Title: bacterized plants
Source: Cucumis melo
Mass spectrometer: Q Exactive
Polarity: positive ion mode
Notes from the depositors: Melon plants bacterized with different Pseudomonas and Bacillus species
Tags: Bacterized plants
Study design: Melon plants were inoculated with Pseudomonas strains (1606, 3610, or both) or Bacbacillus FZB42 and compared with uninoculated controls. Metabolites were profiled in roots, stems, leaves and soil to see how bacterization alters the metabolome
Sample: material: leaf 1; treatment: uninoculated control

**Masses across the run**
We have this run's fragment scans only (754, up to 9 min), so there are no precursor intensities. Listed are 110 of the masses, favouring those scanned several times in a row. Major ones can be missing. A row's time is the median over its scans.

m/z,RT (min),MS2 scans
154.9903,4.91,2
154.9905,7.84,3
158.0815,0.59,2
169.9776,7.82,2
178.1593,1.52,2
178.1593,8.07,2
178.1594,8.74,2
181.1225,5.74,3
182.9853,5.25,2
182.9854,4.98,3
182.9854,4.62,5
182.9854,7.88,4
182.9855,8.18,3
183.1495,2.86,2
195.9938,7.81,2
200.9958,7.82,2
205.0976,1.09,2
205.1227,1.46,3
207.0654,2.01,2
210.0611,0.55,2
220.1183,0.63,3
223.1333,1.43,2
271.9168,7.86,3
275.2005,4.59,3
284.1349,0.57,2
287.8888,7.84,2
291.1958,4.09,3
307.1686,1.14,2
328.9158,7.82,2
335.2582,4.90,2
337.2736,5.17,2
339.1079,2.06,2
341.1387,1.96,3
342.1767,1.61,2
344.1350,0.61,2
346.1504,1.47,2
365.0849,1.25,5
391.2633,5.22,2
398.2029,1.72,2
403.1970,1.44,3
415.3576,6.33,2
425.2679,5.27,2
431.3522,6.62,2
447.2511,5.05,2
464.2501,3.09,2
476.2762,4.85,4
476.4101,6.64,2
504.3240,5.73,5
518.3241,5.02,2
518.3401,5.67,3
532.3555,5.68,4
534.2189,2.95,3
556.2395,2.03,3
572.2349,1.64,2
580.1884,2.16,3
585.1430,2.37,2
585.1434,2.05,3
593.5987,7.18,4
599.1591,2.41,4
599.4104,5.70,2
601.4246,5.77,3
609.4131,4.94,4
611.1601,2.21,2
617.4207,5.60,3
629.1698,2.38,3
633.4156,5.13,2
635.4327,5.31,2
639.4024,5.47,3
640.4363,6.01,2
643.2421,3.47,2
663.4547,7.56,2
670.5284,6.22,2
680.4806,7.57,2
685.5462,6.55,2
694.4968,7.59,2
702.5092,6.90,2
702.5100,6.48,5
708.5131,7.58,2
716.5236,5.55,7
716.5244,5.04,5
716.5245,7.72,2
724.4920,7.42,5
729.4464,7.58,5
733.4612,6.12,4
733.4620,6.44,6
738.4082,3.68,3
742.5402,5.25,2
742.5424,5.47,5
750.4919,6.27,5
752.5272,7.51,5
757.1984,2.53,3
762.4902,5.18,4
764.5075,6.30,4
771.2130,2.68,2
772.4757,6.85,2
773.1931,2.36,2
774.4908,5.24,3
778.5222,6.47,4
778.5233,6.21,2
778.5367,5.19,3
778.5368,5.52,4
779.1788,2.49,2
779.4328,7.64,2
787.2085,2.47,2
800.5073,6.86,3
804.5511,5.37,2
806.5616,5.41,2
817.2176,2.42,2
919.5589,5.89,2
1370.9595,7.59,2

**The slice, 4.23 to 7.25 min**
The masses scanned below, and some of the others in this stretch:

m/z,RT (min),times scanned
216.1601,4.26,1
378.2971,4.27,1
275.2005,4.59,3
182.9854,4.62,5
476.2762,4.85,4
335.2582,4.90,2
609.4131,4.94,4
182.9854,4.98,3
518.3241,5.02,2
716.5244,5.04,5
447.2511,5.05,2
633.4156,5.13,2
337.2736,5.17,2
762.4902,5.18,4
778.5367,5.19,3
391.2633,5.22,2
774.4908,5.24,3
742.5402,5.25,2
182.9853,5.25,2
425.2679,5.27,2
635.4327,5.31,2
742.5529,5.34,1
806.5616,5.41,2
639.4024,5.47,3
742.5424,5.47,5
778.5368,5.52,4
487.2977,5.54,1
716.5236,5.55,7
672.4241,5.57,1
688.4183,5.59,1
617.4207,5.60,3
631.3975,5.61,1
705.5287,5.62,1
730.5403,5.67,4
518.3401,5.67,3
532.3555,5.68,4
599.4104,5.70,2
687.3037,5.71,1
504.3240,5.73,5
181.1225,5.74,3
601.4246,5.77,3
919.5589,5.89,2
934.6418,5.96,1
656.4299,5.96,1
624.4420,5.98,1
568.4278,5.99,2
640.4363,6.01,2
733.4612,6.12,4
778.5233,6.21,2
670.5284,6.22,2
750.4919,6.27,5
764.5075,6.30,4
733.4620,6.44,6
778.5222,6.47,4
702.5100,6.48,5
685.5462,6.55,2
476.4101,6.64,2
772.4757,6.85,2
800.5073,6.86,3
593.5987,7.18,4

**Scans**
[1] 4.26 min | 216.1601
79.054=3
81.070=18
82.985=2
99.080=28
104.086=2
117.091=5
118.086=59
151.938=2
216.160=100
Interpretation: C11H22NO3+; most likely C11H21NO3 as [M+H]+. No structure assigned. Likely class: Carboxylic acids and derivatives.
Peaks: m/z 79.054 C6H7+; m/z 81.070 C6H9+ loss of C5H13NO3; m/z 99.080 C6H11O+ loss of C5H11NO2; m/z 117.091 C6H13O2+ loss of C5H9NO; m/z 118.086 C5H12NO2+ loss of C6H10O; m/z 216.160 precursor

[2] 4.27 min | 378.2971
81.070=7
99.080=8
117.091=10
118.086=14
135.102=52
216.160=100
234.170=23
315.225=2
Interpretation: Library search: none. Ranked ion formulas (unconfirmed): C18H40N3O5+, score 0.65. If C18H40N3O5+: peaks explained: 234.170 C11H24NO4+, 216.160 C11H22NO3+, 135.102 C6H15O3+, 118.086 C5H12NO2+, 117.091 C6H13O2+, 99.080 C6H11O+, 81.070 C6H9+.

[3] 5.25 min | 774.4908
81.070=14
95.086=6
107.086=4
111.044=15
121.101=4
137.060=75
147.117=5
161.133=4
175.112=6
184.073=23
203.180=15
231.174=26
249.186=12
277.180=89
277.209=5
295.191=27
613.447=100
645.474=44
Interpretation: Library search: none. No confident formula. Small ions: 147.117 C11H15+, 137.060 C8H9O2+, 111.044 C6H7O2+, 95.086 C7H11+, 81.070 C6H9+.

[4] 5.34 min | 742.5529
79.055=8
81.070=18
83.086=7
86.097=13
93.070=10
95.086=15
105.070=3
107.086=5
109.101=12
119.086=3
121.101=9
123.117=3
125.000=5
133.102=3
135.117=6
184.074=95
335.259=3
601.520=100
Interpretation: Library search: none. Ranked ion formulas (unconfirmed): C45H77NO5P+, score 0.09. Small ions: 135.117 C10H15+, 121.101 C9H13+, 109.101 C8H13+, 107.086 C8H11+, 95.086 C7H11+, 93.070 C7H9+, 86.097 C5H12N+, 83.086 C6H11+, 81.070 C6H9+, 79.055 C6H7+.

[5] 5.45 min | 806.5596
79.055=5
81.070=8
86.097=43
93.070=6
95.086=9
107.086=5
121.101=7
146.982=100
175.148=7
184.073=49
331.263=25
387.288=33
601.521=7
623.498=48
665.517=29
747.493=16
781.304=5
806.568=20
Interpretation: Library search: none. No confident formula. Small ions: 121.101 C9H13+, 107.086 C8H11+, 95.086 C7H11+, 93.070 C7H9+, 86.097 C5H12N+, 81.070 C6H9+.

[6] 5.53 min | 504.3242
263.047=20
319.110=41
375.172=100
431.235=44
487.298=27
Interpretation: [M+NH4]+ of C29H43O4P; best candidate, uncertain: CC(C)(C)c1cc2c(c(C(C)(C)C)c1)OP(=O)(O)Oc1c(cc(C(C)(C)C)cc1C(C)(C)C)C2.
Peaks: m/z 263.047 C13H12O4P+; m/z 319.110 C17H20O4P+ loss of C12H27N; m/z 375.172 C21H28O4P+ loss of C8H19N; m/z 431.235 C25H36O4P+ loss of C4H11N; m/z 487.298 C29H44O4P+ loss of NH3
Candidates for C29H43O4P [M+NH4]+, with the chance of each: CC(C)(C)c1cc2c(c(C(C)(C)C)c1)OP(=O)(O)Oc1c(cc(C(C)(C)C)cc1C(C)(C)C)C2 (0.63); other (0.37)

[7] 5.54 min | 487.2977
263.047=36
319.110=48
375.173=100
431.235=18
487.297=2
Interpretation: [M+H]+ of C29H43O4P; best candidate, uncertain: CC(C)(C)c1cc2c(c(C(C)(C)C)c1)OP(=O)(O)Oc1c(cc(C(C)(C)C)cc1C(C)(C)C)C2. Likely class: Organic phosphoric acids and derivatives.
Peaks: m/z 263.047 C13H12O4P+; m/z 319.110 C17H20O4P+ loss of C12H24; m/z 375.173 C21H28O4P+ loss of C8H16; m/z 431.235 C25H36O4P+ loss of C4H8; m/z 487.297 precursor
Candidates for C29H43O4P [M+H]+, with the chance of each: CC(C)(C)c1cc2c(c(C(C)(C)C)c1)OP(=O)(O)Oc1c(cc(C(C)(C)C)cc1C(C)(C)C)C2 (0.54); CC(C)(C)c1ccc2c(C(C)(C)C)c1Cc1c(C(C)(C)C)ccc(c1C(C)(C)C)OP(=O)(O)O2 (0.04); COP1(=O)Oc2c(cc(C(C)(C)C)cc2C(C)(C)C)-c2cc(C(C)(C)C)cc(C(C)(C)C)c2O1 (0.04); CC(C)(C)c1cc2c(c(C(C)(C)C)c1)Cc1c(cc(C(C)(C)C)cc1C(C)(C)C)OP(=O)(O)O2 (0.04); other (0.34)

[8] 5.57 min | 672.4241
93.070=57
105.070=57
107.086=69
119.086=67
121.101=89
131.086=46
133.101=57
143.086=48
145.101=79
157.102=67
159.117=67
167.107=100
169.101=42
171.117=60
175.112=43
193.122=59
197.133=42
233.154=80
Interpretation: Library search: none. Ranked ion formulas (unconfirmed): C35H63NO9P+, score 0.62. If C35H63NO9P+: fragment formulas: 233.154 C15H21O2+, 197.133 C15H17+, 193.122 C12H17O2+, 175.112 C12H15O+, 171.117 C13H15+, 169.101 C13H13+, 167.107 C10H15O2+, 159.117 C12H15+, 157.102 C12H13+, 145.101 C11H13+, 143.086 C11H11+, 133.101 C10H13+, 131.086 C10H11+, 121.101 C9H13+, 119.086 C9H11+, 107.086 C8H11+, 105.070 C8H9+, 93.070 C7H9+.

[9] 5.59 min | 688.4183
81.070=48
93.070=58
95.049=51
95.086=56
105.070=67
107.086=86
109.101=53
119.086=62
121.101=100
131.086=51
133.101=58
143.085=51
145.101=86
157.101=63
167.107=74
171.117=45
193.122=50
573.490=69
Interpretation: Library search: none. Ranked ion formulas (unconfirmed): C37H58N3O9+, score 0.37. Small ions: 171.117 C13H15+, 167.107 C10H15O2+, 157.101 C12H13+, 145.101 C11H13+, 143.085 C11H11+, 133.101 C10H13+, 131.086 C10H11+, 121.101 C9H13+, 119.086 C9H11+, 109.101 C8H13+, 107.086 C8H11+, 105.070 C8H9+, 95.086 C7H11+, 95.049 C6H7O+, 93.070 C7H9+, 81.070 C6H9+.

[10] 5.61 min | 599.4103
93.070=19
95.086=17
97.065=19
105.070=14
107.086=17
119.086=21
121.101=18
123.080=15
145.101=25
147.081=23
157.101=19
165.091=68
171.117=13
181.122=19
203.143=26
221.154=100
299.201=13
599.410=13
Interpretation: Best ion formula, uncertain: C40H55O4+.
Peaks: m/z 93.070 C7H9+; m/z 95.086 C7H11+; m/z 97.065 C6H9O+; m/z 105.070 C8H9+; m/z 107.086 C8H11+; m/z 119.086 C9H11+; m/z 121.101 C9H13+; m/z 123.080 C8H11O+; m/z 145.101 C11H13+; m/z 147.081 C10H11O+; m/z 157.101 C12H13+; m/z 165.091 C10H13O2+; m/z 171.117 C13H15+; m/z 181.122 C11H17O2+; m/z 203.143 C14H19O+; m/z 221.154 C14H21O2+; m/z 299.201 C20H27O2+; m/z 599.410 precursor

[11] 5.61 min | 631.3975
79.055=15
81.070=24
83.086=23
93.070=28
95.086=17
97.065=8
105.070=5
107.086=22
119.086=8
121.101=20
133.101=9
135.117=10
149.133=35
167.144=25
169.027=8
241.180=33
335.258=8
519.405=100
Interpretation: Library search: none. Ranked ion formulas (unconfirmed): C33H60O9P+, score 0.47; C35H55N2O8+, score 0.13. Small ions: 167.144 C11H19O+, 149.133 C11H17+, 135.117 C10H15+, 133.101 C10H13+, 121.101 C9H13+, 119.086 C9H11+, 107.086 C8H11+, 97.065 C6H9O+, 95.086 C7H11+, 93.070 C7H9+, 83.086 C6H11+, 81.070 C6H9+, 79.055 C6H7+.

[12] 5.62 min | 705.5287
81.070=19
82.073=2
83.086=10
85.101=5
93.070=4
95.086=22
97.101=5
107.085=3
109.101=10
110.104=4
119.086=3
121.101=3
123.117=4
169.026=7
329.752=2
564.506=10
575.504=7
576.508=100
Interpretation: Best ion formula, uncertain: C38H75NO8P+. The selected precursor is its M+1 isotope peak.

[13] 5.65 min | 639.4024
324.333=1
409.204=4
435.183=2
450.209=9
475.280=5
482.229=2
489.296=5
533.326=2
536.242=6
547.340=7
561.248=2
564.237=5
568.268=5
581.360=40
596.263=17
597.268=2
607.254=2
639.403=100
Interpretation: C40H56NaO5+; most likely C40H56O5 as [M+Na]+. No structure assigned. Another ion of the same compound would help confirm this.
Peaks: m/z 489.296 C30H42NaO4+ loss of C10H14O; m/z 547.340 C33H48NaO5+ loss of C7H8; m/z 581.360 C37H50NaO4+ loss of C3H6O; m/z 639.403 precursor

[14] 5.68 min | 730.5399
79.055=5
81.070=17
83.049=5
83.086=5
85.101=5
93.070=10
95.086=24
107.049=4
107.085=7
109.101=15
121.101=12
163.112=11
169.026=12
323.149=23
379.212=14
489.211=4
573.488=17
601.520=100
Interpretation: C40H77NO8P+; most likely C40H73O8P as [M+NH4]+. No structure assigned. This scan alone may not settle the call.
Peaks: m/z 79.055 C6H7+; m/z 81.070 C6H9+; m/z 83.049 C5H7O+; m/z 83.086 C6H11+; m/z 85.101 C6H13+; m/z 93.070 C7H9+; m/z 95.086 C7H11+; m/z 107.049 C7H7O+; m/z 107.085 C8H11+; m/z 109.101 C8H13+; m/z 121.101 C9H13+; m/z 163.112 C11H15O+; m/z 169.026 C4H10O5P+; m/z 573.488 C37H65O4+; m/z 601.520 C39H69O4+
Candidates for C40H73O8P [M+NH4]+, with the chance of each: CCC=CCC=CCC=CCCCCCCCCCC(=O)OC(COC(=O)CCCCCCCCCCCCCCC)COP(=O)(O)OC (0.08); CCC=CCC=CCC=CCCCCCCCC(=O)OC(COC(=O)CCCCCCCCCCCCCCC)COP(=O)(O)OCCC (in silico) (0.04); CCC=CCC=CCC=CCCCCCCCC(=O)OC(COC(=O)CCCCCCCCCCCCCCCCC)COP(=O)(O)OC (0.03); other (0.85)

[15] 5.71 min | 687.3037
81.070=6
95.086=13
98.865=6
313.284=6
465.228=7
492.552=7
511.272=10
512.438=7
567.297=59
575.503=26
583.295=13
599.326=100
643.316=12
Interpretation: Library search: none. No confident formula. Mass differences fit C6H8O6 to 511.272. Small ions: 95.086 C7H11+, 81.070 C6H9+.

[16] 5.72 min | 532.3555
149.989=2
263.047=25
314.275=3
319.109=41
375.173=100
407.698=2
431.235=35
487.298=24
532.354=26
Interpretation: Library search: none. Ranked ion formulas (unconfirmed): C31H51NO4P+, score 0.90. Top candidate: [M+H]+ of C31H50NO4P. If C31H51NO4P+: fragment formulas: 487.298 C29H44O4P+, 431.235 C25H36O4P+, 375.173 C21H28O4P+, 319.109 C17H20O4P+, 263.047 C13H12O4P+. Mass differences fit C2H7N to 487.298.

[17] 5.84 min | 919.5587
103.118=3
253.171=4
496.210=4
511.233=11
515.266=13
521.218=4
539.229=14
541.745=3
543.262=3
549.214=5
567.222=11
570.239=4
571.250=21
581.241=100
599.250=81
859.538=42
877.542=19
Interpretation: Best ion formula, uncertain: C55H75N4O8+.
Peaks: m/z 539.229 C31H31N4O5+; m/z 549.214 C32H29N4O5+; m/z 571.250 C38H35O5+; m/z 581.241 C33H33N4O6+; m/z 599.250 C33H35N4O7+; m/z 859.538 C53H71N4O6+ loss of C2H4O2

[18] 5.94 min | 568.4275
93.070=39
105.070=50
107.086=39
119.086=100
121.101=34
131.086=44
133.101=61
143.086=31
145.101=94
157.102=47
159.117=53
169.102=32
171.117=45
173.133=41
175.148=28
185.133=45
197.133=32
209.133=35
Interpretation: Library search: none. Ranked ion formulas (unconfirmed): C38H54N3O+, score 0.27. Small ions: 173.133 C13H17+, 171.117 C13H15+, 169.102 C13H13+, 159.117 C12H15+, 157.102 C12H13+, 145.101 C11H13+, 143.086 C11H11+, 133.101 C10H13+, 131.086 C10H11+, 121.101 C9H13+, 119.086 C9H11+, 107.086 C8H11+, 105.070 C8H9+, 93.070 C7H9+.

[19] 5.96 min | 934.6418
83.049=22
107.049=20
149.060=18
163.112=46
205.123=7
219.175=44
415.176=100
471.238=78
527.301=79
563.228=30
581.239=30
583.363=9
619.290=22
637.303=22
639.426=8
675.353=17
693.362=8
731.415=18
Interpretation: [M+NH4]+ of C56H84O10, probably CC(C)(C)c1cc(CCC(=O)OCC(CO)(COC(=O)CCc2cc(C(C)(C)C)c(O)c(C(C)(C)C)c2)COC(=O)CCc2cc(C(C)(C)C)c(O)c(C(C)(C)C)c2)cc(C(C)(C)C)c1O.
Peaks: m/z 83.049 C5H7O+; m/z 107.049 C7H7O+ hydroxybenzyl; m/z 149.060 C9H9O2+; m/z 163.112 C11H15O+; m/z 205.123 C13H17O2+; m/z 219.175 C15H23O+ (*Cc1cc(C(C)(C)C)c(O)c(C(C)(C)C)c1); m/z 415.176 C23H27O7+; m/z 471.238 C27H35O7+; m/z 527.301 C31H43O7+; m/z 581.239 C32H37O10+; m/z 583.363 C35H51O7+; m/z 637.303 C36H45O10+; m/z 639.426 C39H59O7+; m/z 693.362 C40H53O10+
Candidates for C56H84O10 [M+NH4]+, with the chance of each: CC(C)(C)c1cc(CCC(=O)OCC(CO)(COC(=O)CCc2cc(C(C)(C)C)c(O)c(C(C)(C)C)c2)COC(=O)CCc2cc(C(C)(C)C)c(O)c(C(C)(C)C)c2)cc(C(C)(C)C)c1O (0.75); other (0.25)

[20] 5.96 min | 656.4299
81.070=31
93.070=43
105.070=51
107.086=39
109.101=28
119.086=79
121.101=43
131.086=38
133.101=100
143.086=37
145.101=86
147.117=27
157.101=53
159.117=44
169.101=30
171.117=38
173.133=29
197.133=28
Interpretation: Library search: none. Ranked ion formulas (unconfirmed): C35H63NO8P+, score 0.59. Top candidate: [M+H]+ of C35H62NO8P. If C35H63NO8P+: fragments: 197.133 C15H17+, 173.133 C13H17+, 171.117 C13H15+, 169.101 C13H13+, 159.117 C12H15+, 157.101 C12H13+, 147.117 C11H15+, 145.101 C11H13+, 143.086 C11H11+, 133.101 C10H13+, 131.086 C10H11+, 121.101 C9H13+, 119.086 C9H11+, 109.101 C8H13+, 107.086 C8H11+, 105.070 C8H9+, 93.070 C7H9+, 81.070 C6H9+.

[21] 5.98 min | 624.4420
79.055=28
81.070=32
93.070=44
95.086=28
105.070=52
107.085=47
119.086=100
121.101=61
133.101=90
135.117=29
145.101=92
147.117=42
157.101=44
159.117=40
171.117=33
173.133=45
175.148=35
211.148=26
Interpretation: Best ion formula, uncertain: C42H58NO3+.
Peaks: m/z 79.055 C6H7+; m/z 81.070 C6H9+; m/z 93.070 C7H9+; m/z 95.086 C7H11+; m/z 105.070 C8H9+; m/z 107.085 C8H11+; m/z 119.086 C9H11+; m/z 121.101 C9H13+; m/z 133.101 C10H13+; m/z 135.117 C10H15+; m/z 145.101 C11H13+; m/z 147.117 C11H15+; m/z 157.101 C12H13+; m/z 159.117 C12H15+; m/z 171.117 C13H15+; m/z 173.133 C13H17+; m/z 175.148 C13H19+; m/z 211.148 C16H19+

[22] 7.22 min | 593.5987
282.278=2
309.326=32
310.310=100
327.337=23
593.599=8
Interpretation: Likely CCCCCCCCCCCCCCCCCC(=O)NCCNC(=O)CCCCCCCCCCCCCCCCC or a close isomer (C38H76N2O2, [M+H]+). Likely class: Fatty Acyls.
Peaks: m/z 309.326 C20H41N2+; m/z 310.310 C20H40NO+; m/z 327.337 C20H43N2O+; m/z 593.599 precursor

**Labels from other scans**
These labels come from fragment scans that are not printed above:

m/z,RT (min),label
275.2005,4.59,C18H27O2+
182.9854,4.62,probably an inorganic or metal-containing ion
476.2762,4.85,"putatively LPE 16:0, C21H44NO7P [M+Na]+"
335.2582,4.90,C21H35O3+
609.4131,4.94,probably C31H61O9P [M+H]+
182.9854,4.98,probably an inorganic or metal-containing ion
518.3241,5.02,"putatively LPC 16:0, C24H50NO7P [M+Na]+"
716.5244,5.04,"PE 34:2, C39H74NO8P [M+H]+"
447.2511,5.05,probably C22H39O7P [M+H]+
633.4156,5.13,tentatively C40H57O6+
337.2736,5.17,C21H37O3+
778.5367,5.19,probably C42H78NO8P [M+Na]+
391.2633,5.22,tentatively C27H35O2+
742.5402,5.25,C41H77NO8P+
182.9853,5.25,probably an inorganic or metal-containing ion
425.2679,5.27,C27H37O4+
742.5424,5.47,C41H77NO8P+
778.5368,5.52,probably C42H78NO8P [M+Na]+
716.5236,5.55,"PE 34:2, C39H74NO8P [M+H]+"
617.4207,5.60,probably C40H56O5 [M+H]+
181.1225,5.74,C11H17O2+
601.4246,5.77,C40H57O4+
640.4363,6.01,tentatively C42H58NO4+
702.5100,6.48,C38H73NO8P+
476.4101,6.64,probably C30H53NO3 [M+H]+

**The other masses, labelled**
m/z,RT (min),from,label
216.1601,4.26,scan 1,probably C11H21NO3 [M+H]+
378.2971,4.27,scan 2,unlabelled
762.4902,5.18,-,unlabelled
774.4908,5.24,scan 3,unlabelled
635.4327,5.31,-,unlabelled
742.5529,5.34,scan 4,unlabelled
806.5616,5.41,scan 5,unlabelled
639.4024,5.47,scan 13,probably C40H56O5 [M+Na]+
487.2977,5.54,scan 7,"tentatively CC(C)(C)c1cc2c(c(C(C)(C)C)c1)OP(=O)(O)Oc1c(cc(C(C)(C)C)cc1C(C)(C)C)C2, C29H43O4P [M+H]+, usually a lab contaminant"
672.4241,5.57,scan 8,unlabelled
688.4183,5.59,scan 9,unlabelled
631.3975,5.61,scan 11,unlabelled
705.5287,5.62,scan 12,perhaps an isotope peak of C38H75NO8P+
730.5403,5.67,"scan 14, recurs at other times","probably C40H73O8P [M+NH4]+ (perhaps background, or a peak's tail)"
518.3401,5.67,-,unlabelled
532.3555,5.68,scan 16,unlabelled
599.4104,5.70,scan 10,tentatively C40H55O4+
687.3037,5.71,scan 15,unlabelled
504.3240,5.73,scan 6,"tentatively CC(C)(C)c1cc2c(c(C(C)(C)C)c1)OP(=O)(O)Oc1c(cc(C(C)(C)C)cc1C(C)(C)C)C2, C29H43O4P [M+NH4]+, usually a lab contaminant"
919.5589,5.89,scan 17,tentatively C55H75N4O8+
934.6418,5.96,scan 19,"likely CC(C)(C)c1cc(CCC(=O)OCC(CO)(COC(=O)CCc2cc(C(C)(C)C)c(O)c(C(C)(C)C)c2)COC(=O)CCc2cc(C(C)(C)C)c(O)c(C(C)(C)C)c2)cc(C(C)(C)C)c1O, C56H84O10 [M+NH4]+, usually a lab contaminant"
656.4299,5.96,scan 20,unlabelled
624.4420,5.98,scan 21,tentatively C42H58NO3+
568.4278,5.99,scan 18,unlabelled
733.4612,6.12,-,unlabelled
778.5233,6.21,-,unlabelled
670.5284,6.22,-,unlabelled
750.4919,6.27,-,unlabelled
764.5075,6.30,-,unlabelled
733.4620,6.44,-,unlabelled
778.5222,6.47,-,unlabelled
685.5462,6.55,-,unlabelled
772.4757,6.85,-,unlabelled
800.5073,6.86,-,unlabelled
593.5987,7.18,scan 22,"likely CCCCCCCCCCCCCCCCCC(=O)NCCNC(=O)CCCCCCCCCCCCCCCCC or an isomer, C38H76N2O2 [M+H]+, usually a lab contaminant"